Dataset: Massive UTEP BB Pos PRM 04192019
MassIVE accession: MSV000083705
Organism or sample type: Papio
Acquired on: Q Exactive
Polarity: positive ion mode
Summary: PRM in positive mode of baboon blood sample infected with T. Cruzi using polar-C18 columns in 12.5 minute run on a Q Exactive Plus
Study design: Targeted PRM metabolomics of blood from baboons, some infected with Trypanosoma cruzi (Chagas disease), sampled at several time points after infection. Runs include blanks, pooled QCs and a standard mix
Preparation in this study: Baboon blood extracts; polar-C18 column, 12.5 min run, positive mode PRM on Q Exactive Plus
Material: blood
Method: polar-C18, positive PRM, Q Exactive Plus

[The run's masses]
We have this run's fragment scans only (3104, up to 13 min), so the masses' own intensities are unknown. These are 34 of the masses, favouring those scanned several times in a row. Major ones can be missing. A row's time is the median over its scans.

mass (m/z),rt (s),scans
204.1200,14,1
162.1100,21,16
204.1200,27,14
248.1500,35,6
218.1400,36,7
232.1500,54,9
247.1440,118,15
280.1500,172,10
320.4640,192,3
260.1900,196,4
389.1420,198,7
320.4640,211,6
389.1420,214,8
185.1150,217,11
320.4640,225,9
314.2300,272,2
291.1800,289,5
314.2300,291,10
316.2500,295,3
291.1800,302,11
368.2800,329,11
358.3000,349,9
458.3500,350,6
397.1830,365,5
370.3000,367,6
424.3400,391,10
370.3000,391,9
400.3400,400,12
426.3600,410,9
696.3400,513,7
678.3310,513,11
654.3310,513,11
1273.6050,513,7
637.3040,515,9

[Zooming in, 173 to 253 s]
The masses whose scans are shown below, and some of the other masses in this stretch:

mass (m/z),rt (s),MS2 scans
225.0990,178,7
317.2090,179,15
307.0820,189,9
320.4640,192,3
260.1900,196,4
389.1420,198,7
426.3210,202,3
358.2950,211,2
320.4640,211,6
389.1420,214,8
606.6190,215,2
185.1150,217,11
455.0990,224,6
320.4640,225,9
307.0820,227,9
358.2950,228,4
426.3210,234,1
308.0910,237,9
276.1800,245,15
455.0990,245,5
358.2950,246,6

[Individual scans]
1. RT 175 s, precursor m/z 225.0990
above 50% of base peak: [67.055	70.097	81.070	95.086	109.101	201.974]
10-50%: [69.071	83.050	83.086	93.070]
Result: By mass alone: 109.101 C8H13+, 95.086 C7H11+, 93.070 C7H9+, 81.070 C6H9+, 67.055 C5H7+. Candidate ion formulas, none certain: C9H13N4O3+ 0.15. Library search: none. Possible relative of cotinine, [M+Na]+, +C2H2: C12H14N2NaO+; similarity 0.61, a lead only.

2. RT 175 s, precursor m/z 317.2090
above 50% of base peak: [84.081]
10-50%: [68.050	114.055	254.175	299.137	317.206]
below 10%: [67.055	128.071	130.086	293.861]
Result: Likely formula C15H28N2O5 ([M+H]+, ion C15H29N2O5+). This scan alone may not settle the call. Estimated probability 0.91.

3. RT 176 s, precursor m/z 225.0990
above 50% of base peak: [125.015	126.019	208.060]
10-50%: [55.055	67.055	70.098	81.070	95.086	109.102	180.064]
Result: By mass alone: 109.102 C8H13+, 95.086 C7H11+, 81.070 C6H9+, 67.055 C5H7+, 55.055 C4H7+. Formula: undetermined. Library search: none.

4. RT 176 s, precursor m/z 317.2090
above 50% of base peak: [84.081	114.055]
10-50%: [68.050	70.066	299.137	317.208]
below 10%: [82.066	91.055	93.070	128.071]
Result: Likely formula C15H28N2O5 ([M+H]+, ion C15H29N2O5+). This scan alone may not settle the call. Estimated probability 0.90.

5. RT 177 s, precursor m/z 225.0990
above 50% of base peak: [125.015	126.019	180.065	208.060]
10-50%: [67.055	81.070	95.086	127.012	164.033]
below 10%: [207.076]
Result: By mass alone: 95.086 C7H11+, 81.070 C6H9+, 67.055 C5H7+. Formula: undetermined. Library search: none.

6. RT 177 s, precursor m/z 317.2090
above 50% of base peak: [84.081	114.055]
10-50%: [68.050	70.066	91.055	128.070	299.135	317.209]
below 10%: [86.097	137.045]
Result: Likely formula C15H28N2O5 ([M+H]+, ion C15H29N2O5+). Estimated probability 0.88. Likely class: Carboxylic acids and derivatives. This scan alone may not settle the call.
Possible structures for C15H28N2O5 [M+H]+ (probability):
- 9-[[(5S)-5-amino-5-carboxypentyl]amino]-9-oxononanoic acid, NC(CCCCNC(=O)CCCCCCCC(=O)O)C(=O)O, p=0.28
- 9-[[(1S)-5-amino-1-carboxypentyl]amino]-9-oxononanoic acid, NCCCCC(NC(=O)CCCCCCCC(=O)O)C(=O)O (in silico), p=0.10
- not listed, p=0.62

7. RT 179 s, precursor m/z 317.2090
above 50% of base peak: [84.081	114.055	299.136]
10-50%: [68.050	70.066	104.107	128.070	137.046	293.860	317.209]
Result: Likely formula C15H28N2O5 ([M+H]+, ion C15H29N2O5+). This scan alone may not settle the call. Estimated probability 0.90.
Possible structures for C15H28N2O5 [M+H]+ (probability):
- 9-[[(5S)-5-amino-5-carboxypentyl]amino]-9-oxononanoic acid, NC(CCCCNC(=O)CCCCCCCC(=O)O)C(=O)O, p=0.28
- 9-[[(1S)-5-amino-1-carboxypentyl]amino]-9-oxononanoic acid, NCCCCC(NC(=O)CCCCCCCC(=O)O)C(=O)O (in silico), p=0.10
- not listed, p=0.62

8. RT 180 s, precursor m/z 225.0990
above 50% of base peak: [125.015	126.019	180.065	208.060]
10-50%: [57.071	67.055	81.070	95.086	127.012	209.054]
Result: By mass alone: 95.086 C7H11+, 81.070 C6H9+, 67.055 C5H7+, 57.071 C4H9+. Formula: undetermined. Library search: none.

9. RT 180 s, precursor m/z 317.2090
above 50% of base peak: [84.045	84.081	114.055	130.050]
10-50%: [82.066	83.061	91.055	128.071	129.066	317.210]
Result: Best ion formula, uncertain: C15H29N2O5+. This scan alone may not settle the call. Estimated probability 0.65.
Possible structures for C15H28N2O5 [M+H]+ (probability):
- 9-[[(5S)-5-amino-5-carboxypentyl]amino]-9-oxononanoic acid, NC(CCCCNC(=O)CCCCCCCC(=O)O)C(=O)O, p=0.18
- 9-[[(1S)-5-amino-1-carboxypentyl]amino]-9-oxononanoic acid, NCCCCC(NC(=O)CCCCCCCC(=O)O)C(=O)O (in silico), p=0.05
- not listed, p=0.77

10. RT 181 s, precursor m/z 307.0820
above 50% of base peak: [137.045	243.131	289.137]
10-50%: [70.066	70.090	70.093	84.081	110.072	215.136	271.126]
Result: By mass alone: 84.081 C5H10N+, 70.066 C4H8N+. Formula: undetermined. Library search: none.

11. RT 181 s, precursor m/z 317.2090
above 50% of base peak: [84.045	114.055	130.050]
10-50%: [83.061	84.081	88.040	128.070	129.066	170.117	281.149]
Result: By mass alone: 114.055 C5H8NO2+, 88.040 C3H6NO2+, 84.081 C5H10N+, 84.045 C4H6NO+, 83.061 C4H7N2+. Commonly read as 84.081 (lysine or pipecolate immonium), 84.045 (glutamate or glutamine fragment), though other structures fit. Formula: undetermined. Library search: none.

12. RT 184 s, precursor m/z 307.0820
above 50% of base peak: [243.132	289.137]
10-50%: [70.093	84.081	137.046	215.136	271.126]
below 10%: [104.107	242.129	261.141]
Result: By mass alone: 104.107 C5H14NO+, 84.081 C5H10N+. Formula: undetermined. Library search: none.

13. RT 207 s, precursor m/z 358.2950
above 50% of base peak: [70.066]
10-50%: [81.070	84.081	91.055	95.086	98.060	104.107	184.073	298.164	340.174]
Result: Best ion formula, uncertain: C20H40NO4+. This scan alone may not settle the call. Estimated probability 0.77.

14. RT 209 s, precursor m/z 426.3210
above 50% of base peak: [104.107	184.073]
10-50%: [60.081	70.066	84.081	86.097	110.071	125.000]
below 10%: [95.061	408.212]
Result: By mass alone: 104.107 C5H14NO+, 86.097 C5H12N+, 84.081 C5H10N+, 70.066 C4H8N+, 60.081 C3H10N+. Commonly read as 104.107 (choline), though other structures fit. Formula: undetermined. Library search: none.

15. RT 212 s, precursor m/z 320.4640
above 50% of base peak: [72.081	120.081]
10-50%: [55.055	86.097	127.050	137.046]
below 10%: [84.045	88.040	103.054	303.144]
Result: By mass alone: 103.054 C8H7+, 86.097 C5H12N+, 84.045 C4H6NO+, 72.081 C4H10N+, 55.055 C4H7+. Formula: undetermined. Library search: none.

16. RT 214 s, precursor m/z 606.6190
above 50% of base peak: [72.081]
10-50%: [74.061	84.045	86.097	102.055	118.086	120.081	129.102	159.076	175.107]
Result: By mass alone: 118.086 C5H12NO2+, 102.055 C4H8NO2+, 86.097 C5H12N+, 84.045 C4H6NO+, 72.081 C4H10N+. Commonly read as 86.097 (leucine or isoleucine immonium), 84.045 (glutamate or glutamine fragment), though other structures fit. Candidate ion formulas, none certain: C40H80NO2+ 0.48. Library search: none.

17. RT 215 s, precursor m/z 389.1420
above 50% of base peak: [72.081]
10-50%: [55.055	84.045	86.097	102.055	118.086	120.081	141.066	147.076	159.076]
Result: By mass alone: 102.055 C4H8NO2+, 86.097 C5H12N+, 84.045 C4H6NO+, 72.081 C4H10N+, 55.055 C4H7+. Commonly read as 84.045 (glutamate or glutamine fragment), though other structures fit. Formula: undetermined. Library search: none.

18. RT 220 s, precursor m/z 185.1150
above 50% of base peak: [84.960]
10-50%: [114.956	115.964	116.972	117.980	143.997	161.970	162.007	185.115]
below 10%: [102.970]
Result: Likely inorganic or metal-containing ion. This scan alone may not settle the call. Estimated probability 0.78.

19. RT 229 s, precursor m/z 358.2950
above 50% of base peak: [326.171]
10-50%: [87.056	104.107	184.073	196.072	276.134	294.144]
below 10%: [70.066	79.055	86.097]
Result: Best ion formula, uncertain: C20H40NO4+. This scan alone may not settle the call. Much of the strong signal is not assigned to this ion.

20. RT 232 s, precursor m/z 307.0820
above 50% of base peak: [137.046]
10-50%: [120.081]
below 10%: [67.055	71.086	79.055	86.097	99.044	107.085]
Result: Best ion formula, uncertain: C16H11N4O3+. The call may need more than this one scan. Estimated probability 0.61.

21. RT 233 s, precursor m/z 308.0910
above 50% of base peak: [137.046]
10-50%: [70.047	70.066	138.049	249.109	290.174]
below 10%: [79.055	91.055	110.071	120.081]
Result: By mass alone: 91.055 C7H7+, 79.055 C6H7+, 70.066 C4H8N+. Formula: undetermined. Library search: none.

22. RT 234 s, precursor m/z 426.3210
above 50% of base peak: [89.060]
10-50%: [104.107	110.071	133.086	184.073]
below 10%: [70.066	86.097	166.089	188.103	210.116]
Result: Fragment formulas: 104.107 C5H14NO+, 86.097 C5H12N+, 70.066 C4H8N+. Best ion formula, uncertain: C24H44NO5+. Estimated probability 0.53.

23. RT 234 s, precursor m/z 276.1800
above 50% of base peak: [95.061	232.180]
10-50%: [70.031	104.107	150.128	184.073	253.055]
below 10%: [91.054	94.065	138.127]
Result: By mass alone: 104.107 C5H14NO+, 95.061 C5H7N2+, 94.065 C6H8N+, 91.054 C7H7+. Commonly read as 104.107 (choline), though other structures fit. Formula: undetermined. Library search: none.

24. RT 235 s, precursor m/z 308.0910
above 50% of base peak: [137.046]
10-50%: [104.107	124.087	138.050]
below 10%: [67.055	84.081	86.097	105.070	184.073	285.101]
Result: By mass alone: 104.107 C5H14NO+, 86.097 C5H12N+, 84.081 C5H10N+, 67.055 C5H7+. Candidate ion formulas, none certain: C10H18N3O6S+ 0.14. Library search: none.

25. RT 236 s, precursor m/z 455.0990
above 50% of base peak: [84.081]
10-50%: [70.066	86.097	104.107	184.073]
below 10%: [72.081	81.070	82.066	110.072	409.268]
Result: By mass alone: 104.107 C5H14NO+, 86.097 C5H12N+, 84.081 C5H10N+, 82.066 C5H8N+, 70.066 C4H8N+. Commonly read as 84.081 (lysine or pipecolate immonium), 70.066 (proline immonium), though other structures fit. Formula: undetermined. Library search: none.

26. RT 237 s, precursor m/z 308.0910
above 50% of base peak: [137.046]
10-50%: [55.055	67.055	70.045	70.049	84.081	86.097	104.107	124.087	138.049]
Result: By mass alone: 104.107 C5H14NO+, 86.097 C5H12N+, 84.081 C5H10N+, 67.055 C5H7+, 55.055 C4H7+. Commonly read as 104.107 (choline), though other structures fit. Candidate ion formulas, none certain: C10H18N3O6S+ 0.15. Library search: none.

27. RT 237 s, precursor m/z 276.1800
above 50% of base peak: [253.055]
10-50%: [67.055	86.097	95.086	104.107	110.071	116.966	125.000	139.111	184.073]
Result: By mass alone: 104.107 C5H14NO+, 95.086 C7H11+, 86.097 C5H12N+, 67.055 C5H7+. Commonly read as 104.107 (choline), though other structures fit. Formula: undetermined. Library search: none.

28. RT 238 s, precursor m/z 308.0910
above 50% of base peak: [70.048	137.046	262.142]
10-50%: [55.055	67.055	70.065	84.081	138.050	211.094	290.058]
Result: By mass alone: 84.081 C5H10N+, 70.065 C4H8N+, 67.055 C5H7+, 55.055 C4H7+. Commonly read as 84.081 (lysine or pipecolate immonium), 70.065 (proline immonium), though other structures fit. Formula: undetermined. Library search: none.

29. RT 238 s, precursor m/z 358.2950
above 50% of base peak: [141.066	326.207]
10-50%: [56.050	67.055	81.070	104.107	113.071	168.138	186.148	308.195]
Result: Best ion formula, uncertain: C20H40NO4+. This scan alone may not settle the call. Much of the strong signal is not assigned to this ion.

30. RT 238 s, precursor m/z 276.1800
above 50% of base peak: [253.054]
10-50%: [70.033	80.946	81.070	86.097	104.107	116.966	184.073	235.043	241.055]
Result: Best ion formula, uncertain: C13H26NO5+. The call may need more than this one scan. Much of the strong signal is not assigned to this ion.

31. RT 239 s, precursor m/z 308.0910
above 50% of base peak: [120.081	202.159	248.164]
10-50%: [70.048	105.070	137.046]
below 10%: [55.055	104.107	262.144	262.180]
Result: By mass alone: 120.081 C8H10N+, 105.070 C8H9+, 104.107 C5H14NO+, 55.055 C4H7+. Commonly read as 120.081 (phenylalanine immonium), though other structures fit. Formula: undetermined. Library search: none.

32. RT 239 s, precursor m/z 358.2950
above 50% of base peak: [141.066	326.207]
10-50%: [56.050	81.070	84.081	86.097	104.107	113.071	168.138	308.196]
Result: Best ion formula, uncertain: C20H40NO4+. This scan alone may not settle the call. Much of the strong signal is not assigned to this ion.

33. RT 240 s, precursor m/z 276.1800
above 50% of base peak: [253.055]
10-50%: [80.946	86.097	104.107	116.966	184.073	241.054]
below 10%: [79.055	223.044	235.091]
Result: Best ion formula, uncertain: C13H26NO5+. The call may need more than this one scan. Much of the strong signal is not assigned to this ion.

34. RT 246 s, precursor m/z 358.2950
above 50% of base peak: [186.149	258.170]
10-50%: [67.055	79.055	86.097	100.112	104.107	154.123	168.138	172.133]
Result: Assigned ions: 258.170 C13H24NO4+, 186.149 C10H20NO2+. Best ion formula, uncertain: C20H40NO4+. Estimated probability 0.79.

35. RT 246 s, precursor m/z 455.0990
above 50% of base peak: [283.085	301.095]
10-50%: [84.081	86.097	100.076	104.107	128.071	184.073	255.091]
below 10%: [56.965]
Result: Likely metal adduct ion. Estimated probability 0.50.

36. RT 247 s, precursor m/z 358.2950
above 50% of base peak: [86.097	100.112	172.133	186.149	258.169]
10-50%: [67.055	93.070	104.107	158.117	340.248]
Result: Best ion formula, uncertain: C20H40NO4+. Estimated probability 0.79.

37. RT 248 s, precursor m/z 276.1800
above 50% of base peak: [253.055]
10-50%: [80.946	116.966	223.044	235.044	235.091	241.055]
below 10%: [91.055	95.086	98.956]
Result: Best ion formula, uncertain: C13H26NO5+. The call may need more than this one scan. Much of the strong signal is not assigned to this ion.

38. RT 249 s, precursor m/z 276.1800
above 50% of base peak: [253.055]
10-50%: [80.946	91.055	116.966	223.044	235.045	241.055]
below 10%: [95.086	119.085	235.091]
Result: Best ion formula, uncertain: C13H26NO5+. The call may need more than this one scan. Much of the strong signal is not assigned to this ion.

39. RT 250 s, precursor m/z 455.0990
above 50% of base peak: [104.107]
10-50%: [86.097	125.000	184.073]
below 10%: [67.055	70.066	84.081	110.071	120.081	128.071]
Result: By mass alone: 104.107 C5H14NO+, 86.097 C5H12N+, 84.081 C5H10N+, 70.066 C4H8N+, 67.055 C5H7+. Commonly read as 104.107 (choline), though other structures fit. Formula: undetermined. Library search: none.

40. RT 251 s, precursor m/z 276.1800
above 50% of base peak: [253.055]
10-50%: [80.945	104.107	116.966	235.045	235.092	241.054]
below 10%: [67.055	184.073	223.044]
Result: By mass alone: 104.107 C5H14NO+, 67.055 C5H7+. Formula: undetermined. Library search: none.

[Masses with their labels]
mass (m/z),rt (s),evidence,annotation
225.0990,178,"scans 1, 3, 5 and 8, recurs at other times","unknown (perhaps background, or a peak's tail)"
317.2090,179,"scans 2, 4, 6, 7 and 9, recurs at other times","probably C15H28N2O5 [M+H]+ (perhaps background, or a peak's tail)"
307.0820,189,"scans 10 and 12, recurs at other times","unknown (perhaps background, or a peak's tail)"
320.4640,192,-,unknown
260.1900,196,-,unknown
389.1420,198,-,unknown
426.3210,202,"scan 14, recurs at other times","unknown (perhaps background, or a peak's tail)"
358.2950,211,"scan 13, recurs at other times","tentatively C20H40NO4+ (perhaps background, or a peak's tail)"
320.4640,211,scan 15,unknown
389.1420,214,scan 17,unknown
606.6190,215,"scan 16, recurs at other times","unknown (perhaps background, or a peak's tail)"
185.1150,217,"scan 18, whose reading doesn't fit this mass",unknown
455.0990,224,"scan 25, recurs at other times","unknown (perhaps background, or a peak's tail)"
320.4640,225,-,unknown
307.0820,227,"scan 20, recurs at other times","tentatively C16H11N4O3+ (perhaps background, or a peak's tail)"
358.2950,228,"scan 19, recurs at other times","tentatively C20H40NO4+ (the spectrum may be mixed) (perhaps background, or a peak's tail)"
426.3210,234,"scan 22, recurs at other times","tentatively C24H44NO5+ (perhaps background, or a peak's tail)"
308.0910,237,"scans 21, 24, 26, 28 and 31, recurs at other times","unknown (perhaps background, or a peak's tail)"
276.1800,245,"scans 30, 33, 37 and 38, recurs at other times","tentatively C13H26NO5+ (the spectrum may be mixed) (perhaps background, or a peak's tail)"
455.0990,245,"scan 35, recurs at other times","probably a metal adduct ion (perhaps background, or a peak's tail)"
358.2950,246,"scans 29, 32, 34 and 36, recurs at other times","tentatively C20H40NO4+ (the spectrum may be mixed) (perhaps background, or a peak's tail)"